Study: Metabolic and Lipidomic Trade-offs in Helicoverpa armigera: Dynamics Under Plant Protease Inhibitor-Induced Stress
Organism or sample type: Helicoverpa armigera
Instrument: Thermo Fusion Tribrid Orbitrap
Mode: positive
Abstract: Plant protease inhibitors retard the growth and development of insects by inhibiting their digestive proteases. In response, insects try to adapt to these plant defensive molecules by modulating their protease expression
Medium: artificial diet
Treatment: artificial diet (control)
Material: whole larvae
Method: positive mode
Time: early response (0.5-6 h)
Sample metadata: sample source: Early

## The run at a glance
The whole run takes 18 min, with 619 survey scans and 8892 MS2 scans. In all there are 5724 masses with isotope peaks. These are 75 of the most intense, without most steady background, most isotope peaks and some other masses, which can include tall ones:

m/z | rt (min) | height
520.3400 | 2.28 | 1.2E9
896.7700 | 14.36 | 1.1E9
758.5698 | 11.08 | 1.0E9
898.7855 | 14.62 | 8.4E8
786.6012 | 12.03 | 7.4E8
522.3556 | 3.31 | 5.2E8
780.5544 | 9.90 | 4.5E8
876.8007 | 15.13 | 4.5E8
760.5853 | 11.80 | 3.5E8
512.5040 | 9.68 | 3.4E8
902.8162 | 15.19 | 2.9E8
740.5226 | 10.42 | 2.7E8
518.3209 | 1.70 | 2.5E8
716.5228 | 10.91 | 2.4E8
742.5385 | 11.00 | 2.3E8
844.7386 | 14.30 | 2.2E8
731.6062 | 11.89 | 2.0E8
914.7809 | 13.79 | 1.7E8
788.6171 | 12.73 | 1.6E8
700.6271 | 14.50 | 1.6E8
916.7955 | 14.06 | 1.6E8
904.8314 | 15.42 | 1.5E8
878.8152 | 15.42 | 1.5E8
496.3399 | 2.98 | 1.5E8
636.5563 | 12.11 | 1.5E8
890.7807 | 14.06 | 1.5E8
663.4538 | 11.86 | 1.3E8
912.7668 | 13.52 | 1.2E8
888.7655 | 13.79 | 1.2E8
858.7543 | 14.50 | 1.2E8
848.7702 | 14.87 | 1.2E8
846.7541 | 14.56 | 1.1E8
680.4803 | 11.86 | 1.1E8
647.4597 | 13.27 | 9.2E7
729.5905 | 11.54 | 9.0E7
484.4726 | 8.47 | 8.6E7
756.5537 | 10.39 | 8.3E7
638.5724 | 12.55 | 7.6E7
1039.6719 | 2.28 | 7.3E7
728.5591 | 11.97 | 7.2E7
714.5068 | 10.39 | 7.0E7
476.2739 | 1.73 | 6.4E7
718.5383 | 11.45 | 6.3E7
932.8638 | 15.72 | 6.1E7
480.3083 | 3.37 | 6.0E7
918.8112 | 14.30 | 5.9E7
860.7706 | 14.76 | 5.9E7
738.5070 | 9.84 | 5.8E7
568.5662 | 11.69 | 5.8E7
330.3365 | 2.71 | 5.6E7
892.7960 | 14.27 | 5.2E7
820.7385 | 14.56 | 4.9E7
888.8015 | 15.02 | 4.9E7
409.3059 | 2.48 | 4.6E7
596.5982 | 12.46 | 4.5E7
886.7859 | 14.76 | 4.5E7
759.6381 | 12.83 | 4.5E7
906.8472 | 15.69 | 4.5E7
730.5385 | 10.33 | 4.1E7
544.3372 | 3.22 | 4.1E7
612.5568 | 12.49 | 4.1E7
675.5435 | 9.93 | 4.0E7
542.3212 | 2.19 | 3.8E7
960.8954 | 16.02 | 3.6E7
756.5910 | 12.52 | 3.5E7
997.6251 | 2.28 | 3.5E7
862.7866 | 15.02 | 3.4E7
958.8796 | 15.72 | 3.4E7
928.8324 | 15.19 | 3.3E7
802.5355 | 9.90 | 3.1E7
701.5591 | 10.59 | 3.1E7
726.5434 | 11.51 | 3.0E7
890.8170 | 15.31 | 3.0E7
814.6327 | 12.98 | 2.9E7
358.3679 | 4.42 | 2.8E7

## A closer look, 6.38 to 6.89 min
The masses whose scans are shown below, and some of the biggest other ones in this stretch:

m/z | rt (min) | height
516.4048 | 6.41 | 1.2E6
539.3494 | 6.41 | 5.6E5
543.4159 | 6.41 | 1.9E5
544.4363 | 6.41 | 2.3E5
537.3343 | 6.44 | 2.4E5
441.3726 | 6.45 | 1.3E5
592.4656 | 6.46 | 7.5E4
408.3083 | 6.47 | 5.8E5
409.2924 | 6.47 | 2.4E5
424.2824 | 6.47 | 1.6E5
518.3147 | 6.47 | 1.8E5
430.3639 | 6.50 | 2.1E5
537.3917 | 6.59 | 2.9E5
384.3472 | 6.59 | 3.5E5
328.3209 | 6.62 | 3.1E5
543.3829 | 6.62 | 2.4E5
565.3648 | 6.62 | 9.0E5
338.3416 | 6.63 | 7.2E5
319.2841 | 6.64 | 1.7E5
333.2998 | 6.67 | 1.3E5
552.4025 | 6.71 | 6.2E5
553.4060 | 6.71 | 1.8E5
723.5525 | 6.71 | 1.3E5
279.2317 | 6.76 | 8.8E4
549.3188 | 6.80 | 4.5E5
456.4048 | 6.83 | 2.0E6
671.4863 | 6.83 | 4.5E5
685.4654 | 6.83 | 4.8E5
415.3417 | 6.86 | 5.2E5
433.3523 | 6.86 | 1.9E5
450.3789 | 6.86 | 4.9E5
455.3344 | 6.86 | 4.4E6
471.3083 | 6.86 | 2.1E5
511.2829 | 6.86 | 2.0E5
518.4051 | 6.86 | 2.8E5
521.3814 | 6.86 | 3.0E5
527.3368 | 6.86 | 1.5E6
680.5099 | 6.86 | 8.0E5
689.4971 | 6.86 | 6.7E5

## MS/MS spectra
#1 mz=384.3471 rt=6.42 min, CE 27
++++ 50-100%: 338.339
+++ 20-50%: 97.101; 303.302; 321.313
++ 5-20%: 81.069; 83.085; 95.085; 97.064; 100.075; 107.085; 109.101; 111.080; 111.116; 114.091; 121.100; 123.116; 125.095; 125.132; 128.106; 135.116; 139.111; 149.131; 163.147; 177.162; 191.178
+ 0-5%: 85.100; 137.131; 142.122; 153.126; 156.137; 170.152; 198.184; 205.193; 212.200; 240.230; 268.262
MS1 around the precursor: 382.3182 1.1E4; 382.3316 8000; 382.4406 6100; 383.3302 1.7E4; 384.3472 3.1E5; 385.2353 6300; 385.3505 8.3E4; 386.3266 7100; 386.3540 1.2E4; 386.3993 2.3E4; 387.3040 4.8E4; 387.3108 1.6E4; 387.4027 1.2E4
C23H46NO3+; most likely C23H45NO3 as [M+H]+. No structure assigned.
Possible structures for C23H45NO3 [M+H]+ (probability): 23-amino-23-oxotricosanoic acid, NC(=O)CCCCCCCCCCCCCCCCCCCCCC(=O)O, p=0.14 | something else, p=0.86
Fragment ions: 338.339: C22H44NO+ (loss of CH2O2) | 321.313: C22H41O+ (loss of CH5NO2) | 303.302: C22H39+ | 191.178: C14H23+ | 177.162: C13H21+ | 163.147: C12H19+ | 156.137: C9H18NO+ | 149.131: C11H17+ | 142.122: C8H16NO+ | 139.111: C9H15O+ | 137.131: C10H17+ | 135.116: C10H15+ | 128.106: C7H14NO+ | 125.132: C9H17+ | 125.095: C8H13O+ | 123.116: C9H15+ | 121.100: C9H13+ | 114.091: C6H12NO+ | 111.116: C8H15+ | 111.080: C7H11O+ | 109.101: C8H13+ | 107.085: C8H11+ | 100.075: C5H10NO+ | 97.101: C7H13+ | 97.064: C6H9O+ | 95.085: C7H11+ | 85.100: C6H13+ | 83.085: C6H11+ | 81.069: C6H9+

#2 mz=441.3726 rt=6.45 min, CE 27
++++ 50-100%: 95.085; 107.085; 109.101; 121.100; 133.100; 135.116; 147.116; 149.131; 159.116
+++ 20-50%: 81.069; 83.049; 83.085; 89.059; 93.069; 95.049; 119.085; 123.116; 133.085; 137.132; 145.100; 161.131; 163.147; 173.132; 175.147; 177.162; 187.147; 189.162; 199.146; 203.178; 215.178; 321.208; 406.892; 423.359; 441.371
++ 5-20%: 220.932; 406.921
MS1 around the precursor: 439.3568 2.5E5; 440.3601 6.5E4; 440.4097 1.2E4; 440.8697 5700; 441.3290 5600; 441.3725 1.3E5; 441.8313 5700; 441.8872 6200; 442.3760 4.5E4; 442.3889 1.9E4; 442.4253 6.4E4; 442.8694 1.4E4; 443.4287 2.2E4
Ion formula C30H49O2+; adduct and structure open. Class: Prenol lipids.
Fragment ions: 441.371: precursor | 423.359: C30H47O+ (loss of H2O) | 215.178: C16H23+ | 203.178: C15H23+ | 199.146: C15H19+ | 189.162: C14H21+ | 187.147: C14H19+ | 177.162: C13H21+ | 175.147: C13H19+ | 173.132: C13H17+ | 163.147: C12H19+ | 161.131: C12H17+ | 159.116: C12H15+ | 149.131: C11H17+ | 147.116: C11H15+ | 145.100: C11H13+ | 137.132: C10H17+ | 135.116: C10H15+ | 133.100: C10H13+ | 123.116: C9H15+ | 121.100: C9H13+ | 119.085: C9H11+ | 109.101: C8H13+ | 107.085: C8H11+ | 95.085: C7H11+ | 95.049: C6H7O+ | 93.069: C7H9+ | 83.085: C6H11+ | 83.049: C5H7O+ | 81.069: C6H9+

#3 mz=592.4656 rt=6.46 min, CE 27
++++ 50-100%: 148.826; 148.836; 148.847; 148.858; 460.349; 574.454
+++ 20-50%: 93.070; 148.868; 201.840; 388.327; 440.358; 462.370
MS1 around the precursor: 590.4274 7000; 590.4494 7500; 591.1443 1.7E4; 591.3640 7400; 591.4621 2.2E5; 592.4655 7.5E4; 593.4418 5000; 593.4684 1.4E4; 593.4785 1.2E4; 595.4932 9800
Tentative composition C36H63O6+. What was isolated is the M+1 isotope of that ion.

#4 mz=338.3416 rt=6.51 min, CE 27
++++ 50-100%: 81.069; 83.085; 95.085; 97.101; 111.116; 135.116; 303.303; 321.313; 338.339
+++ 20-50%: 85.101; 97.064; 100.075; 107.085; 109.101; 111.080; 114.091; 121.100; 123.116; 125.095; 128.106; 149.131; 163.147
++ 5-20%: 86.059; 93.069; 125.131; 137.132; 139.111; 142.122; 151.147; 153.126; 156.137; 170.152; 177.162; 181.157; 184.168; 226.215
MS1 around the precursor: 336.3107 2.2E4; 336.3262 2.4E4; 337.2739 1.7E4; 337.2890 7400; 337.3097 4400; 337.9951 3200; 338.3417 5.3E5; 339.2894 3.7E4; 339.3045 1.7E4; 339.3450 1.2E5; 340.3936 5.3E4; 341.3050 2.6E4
Ion formula C22H44NO+; adduct and structure open. Class: Fatty Acyls. May be an in-source fragment.
Fragment ions: 338.339: precursor | 321.313: C22H41O+ (loss of NH3) | 303.303: C22H39+ (loss of H2O + NH3) | 226.215: C14H28NO+ | 184.168: C11H22NO+ | 181.157: C12H21O+ | 177.162: C13H21+ | 170.152: C10H20NO+ | 163.147: C12H19+ | 156.137: C9H18NO+ | 153.126: C10H17O+ | 151.147: C11H19+ | 149.131: C11H17+ | 142.122: C8H16NO+ | 139.111: C9H15O+ | 137.132: C10H17+ | 135.116: C10H15+ | 128.106: C7H14NO+ | 125.131: C9H17+ | 125.095: C8H13O+ | 123.116: C9H15+ | 121.100: C9H13+ | 114.091: C6H12NO+ | 111.116: C8H15+ | 111.080: C7H11O+ | 109.101: C8H13+ | 107.085: C8H11+ | 100.075: C5H10NO+ | 97.101: C7H13+ | 97.064: C6H9O+ | 95.085: C7H11+ | 93.069: C7H9+ | 86.059: C4H8NO+ | 85.101: C6H13+ | 83.085: C6H11+ | 81.069: C6H9+

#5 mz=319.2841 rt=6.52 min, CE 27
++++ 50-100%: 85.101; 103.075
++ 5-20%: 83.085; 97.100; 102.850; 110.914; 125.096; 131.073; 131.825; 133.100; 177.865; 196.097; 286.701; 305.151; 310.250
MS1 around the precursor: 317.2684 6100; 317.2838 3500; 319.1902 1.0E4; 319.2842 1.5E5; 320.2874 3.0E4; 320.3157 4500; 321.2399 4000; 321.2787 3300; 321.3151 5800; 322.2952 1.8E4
C18H39O4+; most likely C18H38O4 as [M+H]+. No structure assigned. Class: Organooxygen compounds.
Possible structures for C18H38O4 [M+H]+ (probability): 1-[2-[2-(2-methoxyethoxy)ethoxy]ethoxy]undecane, CCCCCCCCCCCOCCOCCOCCOC, p=0.11 | something else, p=0.89
Fragment ions: 133.100: C10H13+ | 125.096: C8H13O+ | 103.075: C5H11O2+ | 97.100: C7H13+ | 85.101: C6H13+ | 83.085: C6H11+

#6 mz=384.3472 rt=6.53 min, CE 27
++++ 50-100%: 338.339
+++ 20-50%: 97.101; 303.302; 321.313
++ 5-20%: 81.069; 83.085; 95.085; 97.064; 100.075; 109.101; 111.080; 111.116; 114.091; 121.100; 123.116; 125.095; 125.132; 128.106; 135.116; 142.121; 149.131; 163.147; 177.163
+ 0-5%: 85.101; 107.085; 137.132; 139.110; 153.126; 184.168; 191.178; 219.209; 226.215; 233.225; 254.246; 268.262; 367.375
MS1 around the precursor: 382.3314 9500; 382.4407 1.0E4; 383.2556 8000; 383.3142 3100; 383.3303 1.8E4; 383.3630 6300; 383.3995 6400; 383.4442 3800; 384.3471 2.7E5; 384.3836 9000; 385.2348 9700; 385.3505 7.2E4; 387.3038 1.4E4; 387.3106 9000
C23H46NO3+; most likely C23H45NO3 as [M+H]+. No structure assigned.
Possible structures for C23H45NO3 [M+H]+ (probability): 23-amino-23-oxotricosanoic acid, NC(=O)CCCCCCCCCCCCCCCCCCCCCC(=O)O, p=0.13 | something else, p=0.87
Fragment ions: 338.339: C22H44NO+ (loss of CH2O2) | 321.313: C22H41O+ (loss of CH5NO2) | 303.302: C22H39+ | 268.262: C17H34NO+ | 254.246: C16H32NO+ | 184.168: C11H22NO+ | 177.163: C13H21+ | 163.147: C12H19+ | 149.131: C11H17+ | 142.121: C8H16NO+ | 139.110: C9H15O+ | 135.116: C10H15+ | 128.106: C7H14NO+ | 125.132: C9H17+ | 125.095: C8H13O+ | 123.116: C9H15+ | 121.100: C9H13+ | 114.091: C6H12NO+ | 111.116: C8H15+ | 111.080: C7H11O+ | 109.101: C8H13+ | 100.075: C5H10NO+ | 97.101: C7H13+ | 97.064: C6H9O+ | 95.085: C7H11+ | 83.085: C6H11+ | 81.069: C6H9+

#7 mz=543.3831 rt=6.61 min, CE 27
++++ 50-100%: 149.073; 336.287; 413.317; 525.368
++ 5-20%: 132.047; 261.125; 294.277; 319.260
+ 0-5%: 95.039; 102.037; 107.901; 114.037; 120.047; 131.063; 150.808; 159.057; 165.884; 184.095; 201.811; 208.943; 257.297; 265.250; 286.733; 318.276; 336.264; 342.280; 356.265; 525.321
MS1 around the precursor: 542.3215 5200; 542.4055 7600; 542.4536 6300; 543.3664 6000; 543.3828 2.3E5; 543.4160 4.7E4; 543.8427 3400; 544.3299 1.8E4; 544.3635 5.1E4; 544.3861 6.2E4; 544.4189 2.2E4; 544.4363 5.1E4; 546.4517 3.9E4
C29H55N2O5S+; most likely C29H54N2O5S as [M+H]+. No structure assigned. Class: Fatty Acyls.
Possible structures for C29H54N2O5S [M+H]+ (probability): CCCCCCCCC=CCCCCCCCC(=O)SCCNC(=O)CCNC(=O)C(O)C(C)(C)CO (in silico), p=0.17 | something else, p=0.83
Fragment ions: 525.368: C29H53N2O4S+ (loss of H2O) | 413.317: C23H45N2O2S+ | 336.287: C21H38NO2+ | 319.260: C21H35O2+ | 294.277: C19H36NO+ | 261.125: C11H21N2O3S+ | 149.073: C5H13N2OS+ | 132.047: C5H10NOS+ | 131.063: C5H11N2S+ | 114.037: C5H8NS+

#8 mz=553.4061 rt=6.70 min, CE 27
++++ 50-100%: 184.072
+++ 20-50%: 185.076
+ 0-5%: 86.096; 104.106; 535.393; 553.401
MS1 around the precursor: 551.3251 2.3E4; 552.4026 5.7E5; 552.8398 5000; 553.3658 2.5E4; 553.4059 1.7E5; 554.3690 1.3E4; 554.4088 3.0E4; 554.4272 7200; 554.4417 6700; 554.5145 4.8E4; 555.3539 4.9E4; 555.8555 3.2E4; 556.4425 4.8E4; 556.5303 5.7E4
Probably LPC 20:0 or its isomer PC O-20:0, C28H58NO7P, as [M+H]+. What was isolated is the M+1 isotope of that ion.

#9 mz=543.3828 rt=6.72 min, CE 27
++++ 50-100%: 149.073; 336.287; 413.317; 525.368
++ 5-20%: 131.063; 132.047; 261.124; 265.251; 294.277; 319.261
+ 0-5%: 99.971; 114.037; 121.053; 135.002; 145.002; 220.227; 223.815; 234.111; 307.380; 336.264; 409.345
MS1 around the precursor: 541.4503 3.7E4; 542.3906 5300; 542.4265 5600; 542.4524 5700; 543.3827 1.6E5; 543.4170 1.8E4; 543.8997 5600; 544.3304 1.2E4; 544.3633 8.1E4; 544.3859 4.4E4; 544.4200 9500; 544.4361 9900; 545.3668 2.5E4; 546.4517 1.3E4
C29H55N2O5S+; most likely C29H54N2O5S as [M+H]+. No structure assigned. Class: Fatty Acyls.
Possible structures for C29H54N2O5S [M+H]+ (probability): CCCCCCCCC=CCCCCCCCC(=O)SCCNC(=O)CCNC(=O)C(O)C(C)(C)CO (in silico), p=0.17 | something else, p=0.83
Fragment ions: 525.368: C29H53N2O4S+ (loss of H2O) | 413.317: C23H45N2O2S+ | 336.287: C21H38NO2+ | 319.261: C21H35O2+ | 294.277: C19H36NO+ | 265.251: C18H33O+ | 261.124: C11H21N2O3S+ | 149.073: C5H13N2OS+ | 132.047: C5H10NOS+ | 131.063: C5H11N2S+

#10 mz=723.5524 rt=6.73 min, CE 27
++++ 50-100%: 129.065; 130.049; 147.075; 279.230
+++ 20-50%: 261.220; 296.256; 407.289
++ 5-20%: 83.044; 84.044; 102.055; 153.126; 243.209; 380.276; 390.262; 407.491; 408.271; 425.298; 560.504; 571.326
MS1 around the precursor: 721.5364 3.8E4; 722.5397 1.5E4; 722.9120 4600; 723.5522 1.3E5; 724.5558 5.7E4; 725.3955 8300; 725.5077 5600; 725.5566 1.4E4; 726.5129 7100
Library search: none. Ranked ion formulas (unconfirmed): C41H75N2O8+, score 0.74. Under C41H75N2O8+: assigned product ions: 425.298 C23H41N2O5+, 408.271 C23H38NO5+, 407.289 C23H39N2O4+, 390.262 C23H36NO4+, 380.276 C22H38NO4+, 296.256 C18H34NO2+, 279.230 C18H31O2+, 261.220 C18H29O+, 243.209 C18H27+, 153.126 C10H17O+, 147.075 C5H11N2O3+, 130.049 C5H8NO3+, 129.065 C5H9N2O2+, 102.055 C4H8NO2+, 84.044 C4H6NO+.

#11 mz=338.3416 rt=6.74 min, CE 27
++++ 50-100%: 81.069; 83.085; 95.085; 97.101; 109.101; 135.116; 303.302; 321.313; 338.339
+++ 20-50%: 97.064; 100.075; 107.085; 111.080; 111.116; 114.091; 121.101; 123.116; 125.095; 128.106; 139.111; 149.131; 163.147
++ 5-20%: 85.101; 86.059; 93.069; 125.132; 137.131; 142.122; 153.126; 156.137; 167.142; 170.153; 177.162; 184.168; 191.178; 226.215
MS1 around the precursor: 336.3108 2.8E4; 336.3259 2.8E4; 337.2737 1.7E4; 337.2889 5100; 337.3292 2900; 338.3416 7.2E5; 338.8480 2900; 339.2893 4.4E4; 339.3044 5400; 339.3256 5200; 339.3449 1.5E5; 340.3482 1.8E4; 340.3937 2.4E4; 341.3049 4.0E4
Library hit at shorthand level: FA 22:1 amide | C22H43NO | [M+H]+.
Fragment ions: 338.339: precursor | 321.313: C22H41O+ (loss of NH3) | 303.302: C22H39+ (loss of H2O + NH3) | 226.215: C14H28NO+ | 184.168: C11H22NO+ | 177.162: C13H21+ | 170.153: C10H20NO+ | 167.142: C11H19O+ | 163.147: C12H19+ | 156.137: C9H18NO+ | 153.126: C10H17O+ | 149.131: C11H17+ | 142.122: C8H16NO+ | 139.111: C9H15O+ | 137.131: C10H17+ | 135.116: C10H15+ | 128.106: C7H14NO+ | 125.132: C9H17+ | 125.095: C8H13O+ | 123.116: C9H15+ | 121.101: C9H13+ | 114.091: C6H12NO+ | 111.116: C8H15+ | 111.080: C7H11O+ | 109.101: C8H13+ | 107.085: C8H11+ | 100.075: C5H10NO+ | 97.101: C7H13+ | 97.064: C6H9O+ | 95.085: C7H11+ | 93.069: C7H9+ | 86.059: C4H8NO+ | 85.101: C6H13+ | 83.085: C6H11+ | 81.069: C6H9+

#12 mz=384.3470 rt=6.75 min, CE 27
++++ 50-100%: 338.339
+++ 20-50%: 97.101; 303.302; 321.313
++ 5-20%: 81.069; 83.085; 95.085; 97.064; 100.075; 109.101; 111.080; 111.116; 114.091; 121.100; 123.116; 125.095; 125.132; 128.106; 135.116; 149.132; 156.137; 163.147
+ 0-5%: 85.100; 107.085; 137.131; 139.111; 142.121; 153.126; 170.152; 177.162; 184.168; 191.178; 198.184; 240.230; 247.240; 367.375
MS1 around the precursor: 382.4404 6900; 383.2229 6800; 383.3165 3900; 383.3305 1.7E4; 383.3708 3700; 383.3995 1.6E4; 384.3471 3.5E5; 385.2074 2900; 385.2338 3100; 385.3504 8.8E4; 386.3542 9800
C23H46NO3+; most likely C23H45NO3 as [M+H]+. No structure assigned.
Possible structures for C23H45NO3 [M+H]+ (probability): 23-amino-23-oxotricosanoic acid, NC(=O)CCCCCCCCCCCCCCCCCCCCCC(=O)O, p=0.14 | something else, p=0.86
Fragment ions: 338.339: C22H44NO+ (loss of CH2O2) | 321.313: C22H41O+ (loss of CH5NO2) | 303.302: C22H39+ | 177.162: C13H21+ | 170.152: C10H20NO+ | 163.147: C12H19+ | 156.137: C9H18NO+ | 149.132: C11H17+ | 142.121: C8H16NO+ | 139.111: C9H15O+ | 137.131: C10H17+ | 135.116: C10H15+ | 128.106: C7H14NO+ | 125.132: C9H17+ | 125.095: C8H13O+ | 123.116: C9H15+ | 121.100: C9H13+ | 114.091: C6H12NO+ | 111.116: C8H15+ | 111.080: C7H11O+ | 109.101: C8H13+ | 107.085: C8H11+ | 100.075: C5H10NO+ | 97.101: C7H13+ | 97.064: C6H9O+ | 95.085: C7H11+ | 85.100: C6H13+ | 83.085: C6H11+ | 81.069: C6H9+

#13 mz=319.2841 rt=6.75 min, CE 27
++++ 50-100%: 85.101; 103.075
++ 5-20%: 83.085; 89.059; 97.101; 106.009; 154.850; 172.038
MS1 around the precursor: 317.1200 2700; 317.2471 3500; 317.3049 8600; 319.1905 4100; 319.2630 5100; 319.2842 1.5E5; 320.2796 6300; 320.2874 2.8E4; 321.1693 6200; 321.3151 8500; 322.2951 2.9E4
C18H39O4+; most likely C18H38O4 as [M+H]+. No structure assigned. Class: Organooxygen compounds.
Possible structures for C18H38O4 [M+H]+ (probability): 1-[2-[2-(2-methoxyethoxy)ethoxy]ethoxy]undecane, CCCCCCCCCCCOCCOCCOCCOC, p=0.11 | something else, p=0.89
Fragment ions: 103.075: C5H11O2+ | 97.101: C7H13+ | 85.101: C6H13+ | 83.085: C6H11+

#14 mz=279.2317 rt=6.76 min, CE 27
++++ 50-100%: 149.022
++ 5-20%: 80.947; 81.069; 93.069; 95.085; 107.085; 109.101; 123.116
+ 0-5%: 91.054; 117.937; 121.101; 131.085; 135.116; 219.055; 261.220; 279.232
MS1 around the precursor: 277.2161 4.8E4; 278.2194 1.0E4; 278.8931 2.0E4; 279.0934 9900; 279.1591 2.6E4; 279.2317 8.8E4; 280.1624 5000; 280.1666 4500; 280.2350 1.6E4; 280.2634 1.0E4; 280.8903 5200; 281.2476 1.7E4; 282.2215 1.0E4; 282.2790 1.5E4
Ion formula C18H31O2+; adduct and structure open. Much of the strong signal is not assigned to this ion.

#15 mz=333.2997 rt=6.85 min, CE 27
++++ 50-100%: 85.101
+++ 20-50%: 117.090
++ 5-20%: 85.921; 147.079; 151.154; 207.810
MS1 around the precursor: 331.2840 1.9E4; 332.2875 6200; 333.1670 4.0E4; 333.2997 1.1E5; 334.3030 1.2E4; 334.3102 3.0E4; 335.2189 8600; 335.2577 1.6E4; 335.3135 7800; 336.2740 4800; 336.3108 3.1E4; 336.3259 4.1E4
Tentative composition C19H41O4+.
Possible structures for C19H40O4 [M+H]+ (probability): 2-[2-[2-(2-propylheptoxy)propoxy]propoxy]propan-1-ol, CCCCCC(CCC)COC(C)COC(C)COC(C)CO, p=0.09 | 2-[2-(2-decoxypropoxy)propoxy]propan-1-ol, CCCCCCCCCCOC(C)COC(C)COC(C)CO, p=0.06 | 2-[2-(2-tridecoxyethoxy)ethoxy]ethanol, CCCCCCCCCCCCCOCCOCCOCCO, p=0.03 | something else, p=0.82
Fragment ions: 117.090: C6H13O2+ | 85.101: C6H13+

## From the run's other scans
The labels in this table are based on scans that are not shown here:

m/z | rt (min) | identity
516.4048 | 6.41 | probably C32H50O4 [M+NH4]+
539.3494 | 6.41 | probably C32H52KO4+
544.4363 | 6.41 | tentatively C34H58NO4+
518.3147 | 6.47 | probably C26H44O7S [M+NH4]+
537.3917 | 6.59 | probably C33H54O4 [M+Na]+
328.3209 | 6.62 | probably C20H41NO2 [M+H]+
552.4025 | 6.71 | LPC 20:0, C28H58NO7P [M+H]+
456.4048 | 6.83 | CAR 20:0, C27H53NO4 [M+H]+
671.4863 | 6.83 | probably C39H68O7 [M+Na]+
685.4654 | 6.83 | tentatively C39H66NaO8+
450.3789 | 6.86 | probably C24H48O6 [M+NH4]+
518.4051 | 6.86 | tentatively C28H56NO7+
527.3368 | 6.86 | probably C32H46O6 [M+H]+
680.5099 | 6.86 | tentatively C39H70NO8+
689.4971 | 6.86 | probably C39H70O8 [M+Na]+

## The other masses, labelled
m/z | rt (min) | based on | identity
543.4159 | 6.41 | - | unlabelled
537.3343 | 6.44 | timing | probably [M+K]+ of the molecule that gives 516.4048 (C32H50O4)
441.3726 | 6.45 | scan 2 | C30H49O2+
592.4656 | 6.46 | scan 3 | perhaps an isotope peak of C36H63O6+
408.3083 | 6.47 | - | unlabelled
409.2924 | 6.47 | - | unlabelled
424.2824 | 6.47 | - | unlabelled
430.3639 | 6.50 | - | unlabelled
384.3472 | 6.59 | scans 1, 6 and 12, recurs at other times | probably C23H45NO3 [M+H]+ (perhaps background, or a peak's tail)
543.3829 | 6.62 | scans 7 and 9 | probably C29H54N2O5S [M+H]+
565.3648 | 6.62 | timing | probably [M+Na]+ of the molecule that gives 543.3829 (C29H54N2O5S)
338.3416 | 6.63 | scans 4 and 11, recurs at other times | putatively FA 22:1 amide, C22H43NO [M+H]+, usually a lab contaminant (perhaps background, or a peak's tail)
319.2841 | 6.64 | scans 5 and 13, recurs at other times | probably C18H38O4 [M+H]+ (perhaps background, or a peak's tail)
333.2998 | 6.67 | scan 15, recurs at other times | tentatively C19H41O4+ (perhaps background, or a peak's tail)
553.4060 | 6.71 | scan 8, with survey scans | probably an isotope peak of 552.4025
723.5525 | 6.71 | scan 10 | unlabelled
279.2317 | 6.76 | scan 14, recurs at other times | probably C18H31O2+ (the spectrum may be mixed) (perhaps background, or a peak's tail)
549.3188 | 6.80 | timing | probably [M+Na]+ of the molecule that gives 527.3368 (C32H46O6)
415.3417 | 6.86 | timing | probably [M+H-H2O]+ of the molecule that gives 450.3789 (C24H48O6)
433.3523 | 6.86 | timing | probably [M+H]+ of the molecule that gives 450.3789 (C24H48O6)
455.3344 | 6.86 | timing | probably [M+Na]+ of the molecule that gives 450.3789 (C24H48O6)
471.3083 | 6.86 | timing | probably [M+K]+ of the molecule that gives 450.3789 (C24H48O6)
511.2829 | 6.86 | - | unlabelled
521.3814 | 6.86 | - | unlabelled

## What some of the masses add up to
- At 6.41 min, 2 masses probably come from one molecule, C32H50O4: 516.4048 [M+NH4]+ and 537.3343 [M+K]+.
- At 6.62 min, 2 masses probably come from one molecule, C29H54N2O5S: 543.3829 [M+H]+ and 565.3648 [M+Na]+.
- At 6.86 min, 2 masses probably come from one molecule, C32H46O6: 527.3368 [M+H]+ and 549.3188 [M+Na]+.
- At 6.86 min, 5 masses probably come from one molecule, C24H48O6: 450.3789 [M+NH4]+, 433.3523 [M+H]+, 455.3344 [M+Na]+, 471.3083 [M+K]+ and 415.3417 [M+H-H2O]+.